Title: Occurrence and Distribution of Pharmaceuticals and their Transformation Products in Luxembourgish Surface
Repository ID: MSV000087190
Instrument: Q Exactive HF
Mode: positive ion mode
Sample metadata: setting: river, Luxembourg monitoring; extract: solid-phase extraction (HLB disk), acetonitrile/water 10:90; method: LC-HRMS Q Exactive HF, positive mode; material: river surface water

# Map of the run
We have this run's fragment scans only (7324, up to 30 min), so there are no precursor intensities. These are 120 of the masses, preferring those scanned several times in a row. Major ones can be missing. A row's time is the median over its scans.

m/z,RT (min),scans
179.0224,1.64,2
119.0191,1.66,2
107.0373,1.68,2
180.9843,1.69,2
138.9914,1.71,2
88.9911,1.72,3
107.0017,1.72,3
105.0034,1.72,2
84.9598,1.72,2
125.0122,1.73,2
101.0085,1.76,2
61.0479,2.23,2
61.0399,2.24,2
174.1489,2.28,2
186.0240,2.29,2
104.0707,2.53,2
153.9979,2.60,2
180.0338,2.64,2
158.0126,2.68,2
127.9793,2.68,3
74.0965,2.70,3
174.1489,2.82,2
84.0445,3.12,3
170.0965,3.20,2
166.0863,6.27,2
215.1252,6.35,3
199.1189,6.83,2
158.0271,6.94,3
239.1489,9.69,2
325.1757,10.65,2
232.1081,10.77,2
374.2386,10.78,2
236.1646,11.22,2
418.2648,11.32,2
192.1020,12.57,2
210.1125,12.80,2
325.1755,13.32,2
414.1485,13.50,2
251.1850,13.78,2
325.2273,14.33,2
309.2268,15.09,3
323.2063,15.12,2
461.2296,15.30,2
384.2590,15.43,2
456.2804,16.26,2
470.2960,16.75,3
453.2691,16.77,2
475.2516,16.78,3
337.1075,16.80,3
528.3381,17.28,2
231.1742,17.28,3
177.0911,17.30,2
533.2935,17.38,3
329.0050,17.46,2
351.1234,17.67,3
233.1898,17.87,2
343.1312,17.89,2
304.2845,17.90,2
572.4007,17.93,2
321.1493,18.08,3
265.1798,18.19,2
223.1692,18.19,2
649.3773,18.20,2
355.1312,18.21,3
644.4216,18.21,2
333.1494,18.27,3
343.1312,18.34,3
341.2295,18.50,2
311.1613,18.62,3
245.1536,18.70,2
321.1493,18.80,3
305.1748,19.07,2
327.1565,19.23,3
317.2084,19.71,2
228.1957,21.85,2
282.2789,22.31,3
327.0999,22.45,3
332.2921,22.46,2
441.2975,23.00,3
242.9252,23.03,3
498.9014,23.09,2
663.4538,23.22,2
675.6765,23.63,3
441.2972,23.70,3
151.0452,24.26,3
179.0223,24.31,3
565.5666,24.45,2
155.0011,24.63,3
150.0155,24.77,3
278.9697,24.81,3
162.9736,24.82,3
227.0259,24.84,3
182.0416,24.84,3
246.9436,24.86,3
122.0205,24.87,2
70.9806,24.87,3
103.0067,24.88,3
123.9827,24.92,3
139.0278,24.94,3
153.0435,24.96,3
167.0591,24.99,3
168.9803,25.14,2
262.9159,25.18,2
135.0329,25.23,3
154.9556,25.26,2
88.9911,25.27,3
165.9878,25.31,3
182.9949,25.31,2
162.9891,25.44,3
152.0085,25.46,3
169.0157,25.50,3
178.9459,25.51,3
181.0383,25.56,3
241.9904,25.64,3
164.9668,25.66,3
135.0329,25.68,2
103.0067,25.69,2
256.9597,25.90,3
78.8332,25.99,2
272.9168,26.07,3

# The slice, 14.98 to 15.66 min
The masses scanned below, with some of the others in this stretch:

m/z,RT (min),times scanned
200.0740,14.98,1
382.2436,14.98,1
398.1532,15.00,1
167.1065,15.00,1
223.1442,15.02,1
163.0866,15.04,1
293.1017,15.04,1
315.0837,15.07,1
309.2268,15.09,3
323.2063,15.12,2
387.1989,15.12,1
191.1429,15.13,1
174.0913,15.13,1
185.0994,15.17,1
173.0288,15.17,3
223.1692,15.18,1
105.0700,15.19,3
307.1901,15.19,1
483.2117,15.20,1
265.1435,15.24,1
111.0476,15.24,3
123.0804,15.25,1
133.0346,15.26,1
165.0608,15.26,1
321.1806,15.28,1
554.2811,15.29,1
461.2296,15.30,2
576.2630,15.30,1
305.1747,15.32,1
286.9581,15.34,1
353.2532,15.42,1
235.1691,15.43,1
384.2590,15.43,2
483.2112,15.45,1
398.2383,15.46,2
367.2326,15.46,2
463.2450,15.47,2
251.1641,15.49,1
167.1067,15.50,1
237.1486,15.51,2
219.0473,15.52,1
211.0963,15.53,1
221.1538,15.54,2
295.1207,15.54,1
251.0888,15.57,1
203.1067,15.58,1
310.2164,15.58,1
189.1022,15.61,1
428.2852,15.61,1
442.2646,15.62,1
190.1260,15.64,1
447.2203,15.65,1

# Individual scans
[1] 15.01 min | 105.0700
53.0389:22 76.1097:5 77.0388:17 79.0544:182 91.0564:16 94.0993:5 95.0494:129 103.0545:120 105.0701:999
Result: Composition C8H9+; not identified further.

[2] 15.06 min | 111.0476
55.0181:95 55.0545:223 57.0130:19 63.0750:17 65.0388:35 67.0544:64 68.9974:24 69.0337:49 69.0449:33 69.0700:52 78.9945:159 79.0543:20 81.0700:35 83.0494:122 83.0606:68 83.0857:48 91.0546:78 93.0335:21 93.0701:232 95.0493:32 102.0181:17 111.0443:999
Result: No formula scored well. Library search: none.

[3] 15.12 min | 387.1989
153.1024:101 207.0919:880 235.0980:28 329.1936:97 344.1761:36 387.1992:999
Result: Composition C17H32NaO8+; not identified further. Another ion of the same compound would help confirm this.

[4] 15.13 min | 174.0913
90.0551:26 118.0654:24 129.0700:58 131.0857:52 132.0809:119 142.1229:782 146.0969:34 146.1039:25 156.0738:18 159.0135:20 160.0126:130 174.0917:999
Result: Composition C11H12NO+; not identified further.

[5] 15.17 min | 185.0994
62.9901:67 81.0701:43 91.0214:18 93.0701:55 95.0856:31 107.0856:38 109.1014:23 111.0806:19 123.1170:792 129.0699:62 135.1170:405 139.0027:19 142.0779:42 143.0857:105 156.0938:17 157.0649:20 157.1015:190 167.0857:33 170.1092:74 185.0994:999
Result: Likely formula C10H16OS ([M+H]+, ion C10H17OS+).
Assigned peaks:
62.9901 = CH3OS+ (C9H14 lost)
81.0701 = C6H9+ (C4H8OS lost)
93.0701 = C7H9+ (C3H8OS lost)
107.0856 = C8H11+ (C2H6OS lost)
123.1170 = C9H15+ (CH2OS lost)
135.1170 = C10H15+ (H2OS lost)
185.0994 = C10H17OS+ (precursor)
Ranked candidates for C10H16OS [M+H]+:
CC1(C)C2CCC13CSOC3C2 (in silico), p=5%
6,6-dimethyl-2-(sulfinylmethyl)bicyclo[3.1.1]heptane, CC1(C)C2CCC(C=S=O)C1C2, p=4%
1,3,3-trimethyl-2-sulfinylbicyclo[2.2.1]heptane, CC12CCC(C1)C(C)(C)C2=S=O, p=3%
none of these, p=88%

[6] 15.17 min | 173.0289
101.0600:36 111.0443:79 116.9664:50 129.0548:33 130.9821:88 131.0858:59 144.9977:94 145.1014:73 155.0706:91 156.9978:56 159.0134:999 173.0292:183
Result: By mass alone: 111.0443 C6H7O2+. No formula scored well. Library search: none.

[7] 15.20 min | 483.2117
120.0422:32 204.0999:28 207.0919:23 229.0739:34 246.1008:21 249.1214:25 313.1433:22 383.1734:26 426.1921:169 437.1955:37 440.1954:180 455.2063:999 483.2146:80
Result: Likely formula C25H28N6O3 ([M+Na]+, ion C25H28N6NaO3+).

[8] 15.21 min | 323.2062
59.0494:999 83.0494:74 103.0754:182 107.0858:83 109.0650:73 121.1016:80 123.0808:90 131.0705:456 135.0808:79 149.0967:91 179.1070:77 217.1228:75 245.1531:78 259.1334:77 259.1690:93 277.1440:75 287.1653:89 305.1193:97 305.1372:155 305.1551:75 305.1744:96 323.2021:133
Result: Likely formula C15H30O7 ([M+H]+, ion C15H31O7+). Class: Organooxygen compounds. A better scan would help confirm this.
Assigned peaks:
59.0494 = C3H7O+
83.0494 = C5H7O+
103.0754 = C5H11O2+
107.0858 = C8H11+
109.0650 = C7H9O+
121.1016 = C9H13+
123.0808 = C8H11O+
131.0705 = C6H11O3+ (C9H20O4 lost)
135.0808 = C9H11O+
149.0967 = C10H13O+
Ranked candidates for C15H30O7 [M+H]+:
CC(O)COC(C)COC(C)COC(C)COC(C)C(=O)O (in silico), p=15%
CC(O)COC(C)COC(C)COC(C)COCCC(=O)O, p=3%
none of these, p=82%

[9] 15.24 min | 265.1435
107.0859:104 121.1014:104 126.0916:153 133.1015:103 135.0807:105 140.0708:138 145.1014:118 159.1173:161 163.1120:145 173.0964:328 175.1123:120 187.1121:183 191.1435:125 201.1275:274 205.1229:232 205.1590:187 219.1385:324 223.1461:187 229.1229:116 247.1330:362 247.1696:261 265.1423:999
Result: Tentatively CC(C(=O)O)=C1CCC2(C)CCC(=O)C(C)C2C1=O (C15H20O4, [M+H]+).
Assigned peaks:
107.0859 = C8H11+ (C7H10O4 lost)
121.1014 = C9H13+ (C6H8O4 lost)
133.1015 = C10H13+ (C5H8O4 lost)
135.0807 = C9H11O+ (C6H10O3 lost)
145.1014 = C11H13+ (C4H8O4 lost)
159.1173 = C12H15+ (C3H6O4 lost)
163.1120 = C11H15O+ (C4H6O3 lost)
173.0964 = C12H13O+ (C3H8O3 lost)
175.1123 = C12H15O+ (C3H6O3 lost)
187.1121 = C13H15O+ (C2H6O3 lost)
191.1435 = C13H19O+ (C2H2O3 lost)
201.1275 = C14H17O+ (CH2O2 + H2O lost)
205.1229 = C13H17O2+ (C2H4O2 lost)
219.1385 = C14H19O2+ (CH2O2 lost)
229.1229 = C15H17O2+ (2 H2O lost)
247.1330 = C15H19O3+ (H2O lost)
265.1423 = C15H21O4+ (precursor)
Ranked candidates for C15H20O4 [M+H]+:
CC(C(=O)O)=C1CCC2(C)CCC(=O)C(C)C2C1=O, p=52%
CC1CCC=C2CC34OC(=O)C(C)C3(O4)C(O)C21C, p=11%
judaicin (eudesmane naphthofuran), CC1C(=O)OC2C1CCC1(C)C(=O)C=CC(C)(O)C21, p=5%
none of these, p=32%

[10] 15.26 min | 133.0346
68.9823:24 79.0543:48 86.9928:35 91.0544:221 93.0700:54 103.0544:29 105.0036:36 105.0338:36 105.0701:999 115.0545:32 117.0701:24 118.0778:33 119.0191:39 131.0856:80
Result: No formula scored well. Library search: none.

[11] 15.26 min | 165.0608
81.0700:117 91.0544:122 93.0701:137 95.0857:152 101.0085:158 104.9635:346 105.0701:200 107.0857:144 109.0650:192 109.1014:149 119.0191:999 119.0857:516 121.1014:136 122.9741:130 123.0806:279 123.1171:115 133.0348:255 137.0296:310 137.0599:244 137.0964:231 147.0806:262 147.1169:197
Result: Likely magnesium adduct ion: MgC4H13O5+.

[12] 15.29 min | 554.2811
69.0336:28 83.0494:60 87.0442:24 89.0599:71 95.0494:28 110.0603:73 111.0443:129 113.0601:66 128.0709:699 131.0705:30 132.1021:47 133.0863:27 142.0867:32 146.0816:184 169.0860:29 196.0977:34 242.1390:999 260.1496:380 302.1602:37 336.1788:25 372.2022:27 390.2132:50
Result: Ion formula probably C24H44NO13+.
Assigned peaks:
83.0494 = C5H7O+
89.0599 = C4H9O2+
110.0603 = C6H8NO+
111.0443 = C6H7O2+
113.0601 = C6H9O2+
128.0709 = C6H10NO2+
132.1021 = C6H14NO2+
146.0816 = C6H12NO3+
242.1390 = C12H20NO4+
260.1496 = C12H22NO5+
390.2132 = C18H32NO8+ (C6H12O5 lost)

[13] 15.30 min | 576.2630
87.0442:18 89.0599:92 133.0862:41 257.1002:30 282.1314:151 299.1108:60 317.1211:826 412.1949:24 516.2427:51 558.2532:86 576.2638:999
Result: Ion formula probably C24H43NNaO13+.
Assigned peaks:
89.0599 = C4H9O2+
133.0862 = C6H13O3+
282.1314 = C12H21NNaO5+
299.1108 = C12H20NaO7+
317.1211 = C12H22NaO8+
516.2427 = C22H39NNaO11+ (C2H4O2 lost)
558.2532 = C24H41NNaO12+ (H2O lost)
576.2638 = C24H43NNaO13+ (precursor)

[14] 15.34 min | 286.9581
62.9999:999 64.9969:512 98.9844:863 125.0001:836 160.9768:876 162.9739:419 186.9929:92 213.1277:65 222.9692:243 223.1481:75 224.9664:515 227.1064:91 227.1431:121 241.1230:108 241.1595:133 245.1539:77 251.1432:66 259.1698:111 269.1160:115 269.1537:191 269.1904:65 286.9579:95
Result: Ion formula probably C6H13Cl3O4P+. What was isolated is the M+2 isotope of that ion.

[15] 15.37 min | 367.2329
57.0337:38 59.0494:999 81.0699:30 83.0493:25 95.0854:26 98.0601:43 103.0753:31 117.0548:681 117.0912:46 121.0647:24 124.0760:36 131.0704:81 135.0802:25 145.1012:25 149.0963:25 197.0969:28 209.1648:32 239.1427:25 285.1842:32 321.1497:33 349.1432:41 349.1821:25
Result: Ion formula probably C17H35O8+.
Assigned peaks:
59.0494 = C3H7O+
117.0548 = C5H9O3+
117.0912 = C6H13O2+
131.0704 = C6H11O3+

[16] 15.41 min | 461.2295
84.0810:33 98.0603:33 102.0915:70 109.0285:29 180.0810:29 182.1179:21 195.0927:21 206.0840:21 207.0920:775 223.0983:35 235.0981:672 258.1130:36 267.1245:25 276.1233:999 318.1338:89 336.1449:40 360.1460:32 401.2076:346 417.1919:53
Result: Likely formula C25H28N6O3 ([M+H]+, ion C25H29N6O3+).
Assigned peaks:
102.0915 = C5H12NO+
207.0920 = C14H11N2+
235.0981 = C14H11N4+
336.1449 = C18H18N5O2+ (C7H11NO lost)
401.2076 = C23H25N6O+ (C2H4O2 lost)
417.1919 = C24H25N4O3+ (CH4N2 lost)

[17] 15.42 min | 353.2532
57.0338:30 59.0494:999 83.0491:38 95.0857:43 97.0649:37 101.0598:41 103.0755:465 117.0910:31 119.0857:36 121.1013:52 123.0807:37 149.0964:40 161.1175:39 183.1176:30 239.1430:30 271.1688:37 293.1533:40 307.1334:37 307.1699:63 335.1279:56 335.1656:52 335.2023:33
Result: [M+H]+ of C17H36O7; a weak lead is CC(O)COC(C)COC(C)COC(C)COC(C)COC(C)O or something close to it. Class: Organooxygen compounds.
Assigned peaks:
59.0494 = C3H7O+
95.0857 = C7H11+
101.0598 = C5H9O2+
103.0755 = C5H11O2+
121.1013 = C9H13+
Ranked candidates for C17H36O7 [M+H]+:
CC(O)COC(C)COC(C)COC(C)COC(C)COC(C)O, p=8%
CC(O)COC(C)COC(C)COC(C)COC(C)COCCO (in silico), p=8%
CC(CO)OCC(C)OCC(C)OCC(C)OCC(C)OCCO (in silico), p=5%
none of these, p=79%

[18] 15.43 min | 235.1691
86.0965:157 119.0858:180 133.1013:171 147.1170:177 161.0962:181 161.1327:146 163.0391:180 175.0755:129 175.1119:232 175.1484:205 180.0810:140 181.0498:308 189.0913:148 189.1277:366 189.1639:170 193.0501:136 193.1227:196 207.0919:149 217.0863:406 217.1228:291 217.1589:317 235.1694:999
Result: Neutral losses: H2O to 217.1589, C3H6 to 193.1227, C2H6O to 189.1277, C2H4O2 to 175.1484. By mass alone: 161.1327 C12H17+, 147.1170 C11H15+, 133.1013 C10H13+, 119.0858 C9H11+, 86.0965 C5H12N+. No formula scored well. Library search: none.

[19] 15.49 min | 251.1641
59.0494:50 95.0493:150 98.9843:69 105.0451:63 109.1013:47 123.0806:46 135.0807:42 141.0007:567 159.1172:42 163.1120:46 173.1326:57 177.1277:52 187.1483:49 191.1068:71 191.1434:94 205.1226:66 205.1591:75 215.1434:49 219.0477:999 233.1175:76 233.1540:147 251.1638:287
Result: Likely formula C15H22O3 ([M+H]+, ion C15H23O3+). Much of the strong signal is not assigned to this ion.

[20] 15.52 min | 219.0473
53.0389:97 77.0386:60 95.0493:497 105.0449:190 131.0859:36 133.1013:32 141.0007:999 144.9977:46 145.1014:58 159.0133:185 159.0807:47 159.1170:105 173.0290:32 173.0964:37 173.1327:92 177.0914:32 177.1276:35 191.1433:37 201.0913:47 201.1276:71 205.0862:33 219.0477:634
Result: [M+H]+ of C12H10O2S, probably Diphenylsulfone, O=S(=O)(c1ccccc1)c1ccccc1. Class: Benzene and substituted derivatives.
Assigned peaks:
53.0389 = C4H5+ (C8H6O2S lost)
77.0386 = C6H5+ phenyl
95.0493 = C6H7O+ (C6H4OS lost)
141.0007 = C6H5O2S+ (piece *S(=O)(=O)c1ccccc1)
159.0807 = C11H11O+ (COS lost)
219.0477 = C12H11O2S+ (precursor)
Ranked candidates for C12H10O2S [M+H]+:
Diphenylsulfone, O=S(=O)(c1ccccc1)c1ccccc1, p=78%
none of these, p=22%

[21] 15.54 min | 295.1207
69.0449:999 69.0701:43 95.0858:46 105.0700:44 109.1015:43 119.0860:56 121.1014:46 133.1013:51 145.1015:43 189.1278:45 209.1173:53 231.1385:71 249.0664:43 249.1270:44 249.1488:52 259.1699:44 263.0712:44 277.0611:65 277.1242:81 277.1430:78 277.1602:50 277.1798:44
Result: By mass alone: 133.1013 C10H13+, 119.0860 C9H11+, 69.0449 C3H5N2+. Formula candidates: C15H20ClN2O2+ 0.39. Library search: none.

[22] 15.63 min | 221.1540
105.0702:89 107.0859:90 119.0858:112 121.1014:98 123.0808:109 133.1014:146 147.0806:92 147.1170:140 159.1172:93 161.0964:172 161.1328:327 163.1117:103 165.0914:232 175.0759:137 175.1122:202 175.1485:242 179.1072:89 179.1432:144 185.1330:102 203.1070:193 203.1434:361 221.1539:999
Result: Composition C14H21O2+; not identified further.
Assigned peaks:
105.0702 = C8H9+ (C6H12O2 lost)
107.0859 = C8H11+ (C6H10O2 lost)
119.0858 = C9H11+ (C5H10O2 lost)
121.1014 = C9H13+ (C5H8O2 lost)
123.0808 = C8H11O+ (C6H10O lost)
133.1014 = C10H13+ (C4H8O2 lost)
147.0806 = C10H11O+ (C4H10O lost)
147.1170 = C11H15+ (C3H6O2 lost)
159.1172 = C12H15+ (C2H6O2 lost)
161.0964 = C11H13O+ (C3H8O lost)
161.1328 = C12H17+ (C2H4O2 lost)
163.1117 = C11H15O+ (C3H6O lost)
165.0914 = C10H13O2+ (C4H8 lost)
175.1122 = C12H15O+ (C2H6O lost)
175.1485 = C13H19+ (CH2O2 lost)
179.1072 = C11H15O2+ (C3H6 lost)
179.1432 = C12H19O+ (C2H2O lost)
185.1330 = C14H17+ (2 H2O lost)
203.1434 = C14H19O+ (H2O lost)
221.1539 = C14H21O2+ (precursor)

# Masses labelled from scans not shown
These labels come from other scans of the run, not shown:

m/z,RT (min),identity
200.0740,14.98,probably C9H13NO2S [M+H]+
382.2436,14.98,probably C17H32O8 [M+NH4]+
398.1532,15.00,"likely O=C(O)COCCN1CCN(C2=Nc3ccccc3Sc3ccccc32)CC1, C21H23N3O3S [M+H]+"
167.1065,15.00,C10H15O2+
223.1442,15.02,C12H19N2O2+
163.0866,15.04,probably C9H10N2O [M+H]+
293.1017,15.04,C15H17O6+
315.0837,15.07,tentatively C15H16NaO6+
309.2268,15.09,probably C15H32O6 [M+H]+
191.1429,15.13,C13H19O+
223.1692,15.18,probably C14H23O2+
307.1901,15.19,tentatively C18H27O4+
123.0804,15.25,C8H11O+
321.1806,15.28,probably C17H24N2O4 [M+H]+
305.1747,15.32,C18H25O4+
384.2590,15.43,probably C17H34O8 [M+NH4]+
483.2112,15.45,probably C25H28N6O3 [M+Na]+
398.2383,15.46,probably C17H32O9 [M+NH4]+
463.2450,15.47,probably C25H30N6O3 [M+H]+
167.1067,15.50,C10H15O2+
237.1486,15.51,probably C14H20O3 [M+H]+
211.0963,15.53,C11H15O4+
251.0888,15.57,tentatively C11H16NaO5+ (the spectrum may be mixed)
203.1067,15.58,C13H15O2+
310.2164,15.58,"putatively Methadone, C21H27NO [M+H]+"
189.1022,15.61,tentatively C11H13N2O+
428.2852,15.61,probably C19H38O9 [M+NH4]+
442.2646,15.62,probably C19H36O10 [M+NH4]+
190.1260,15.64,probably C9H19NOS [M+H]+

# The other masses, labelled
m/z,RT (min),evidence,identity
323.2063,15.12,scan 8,probably C15H30O7 [M+H]+
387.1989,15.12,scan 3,probably C17H32NaO8+
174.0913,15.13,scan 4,probably C11H12NO+
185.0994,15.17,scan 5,probably C10H16OS [M+H]+
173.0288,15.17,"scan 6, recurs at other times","unknown (perhaps background, or a peak's tail)"
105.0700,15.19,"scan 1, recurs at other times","probably C8H9+ (perhaps background, or a peak's tail)"
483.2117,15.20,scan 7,probably C25H28N6O3 [M+Na]+
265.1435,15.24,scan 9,"tentatively CC(C(=O)O)=C1CCC2(C)CCC(=O)C(C)C2C1=O, C15H20O4 [M+H]+"
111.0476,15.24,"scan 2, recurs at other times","unknown (perhaps background, or a peak's tail)"
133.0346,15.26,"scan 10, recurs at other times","unknown (perhaps background, or a peak's tail)"
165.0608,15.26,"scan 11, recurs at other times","probably a magnesium adduct ion (perhaps background, or a peak's tail)"
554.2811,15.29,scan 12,tentatively C24H44NO13+
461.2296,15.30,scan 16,probably C25H28N6O3 [M+H]+
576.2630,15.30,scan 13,tentatively C24H43NNaO13+
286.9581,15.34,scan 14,perhaps an isotope peak of C6H13Cl3O4P+
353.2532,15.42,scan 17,"tentatively CC(O)COC(C)COC(C)COC(C)COC(C)COC(C)O or an isomer, C17H36O7 [M+H]+, usually a lab contaminant"
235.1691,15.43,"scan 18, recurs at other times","unknown (perhaps background, or a peak's tail)"
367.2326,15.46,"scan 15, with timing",probably [M+H]+ of the molecule that gives 384.2590 (C17H34O8)
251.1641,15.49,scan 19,probably C15H22O3 [M+H]+ (the spectrum may be mixed)
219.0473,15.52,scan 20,"likely Diphenylsulfone, C12H10O2S [M+H]+, usually a lab contaminant"
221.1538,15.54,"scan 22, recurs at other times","C14H21O2+ (perhaps background, or a peak's tail)"
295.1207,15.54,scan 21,unknown
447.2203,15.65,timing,probably [M+Na]+ of the molecule that gives 442.2646 (C19H36O10)

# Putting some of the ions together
- At 15.43 min, 2 masses probably come from one molecule, C17H34O8: 384.2590 [M+NH4]+ and 367.2326 [M+H]+.
- At 15.62 min, 2 masses probably come from one molecule, C19H36O10: 442.2646 [M+NH4]+ and 447.2203 [M+Na]+.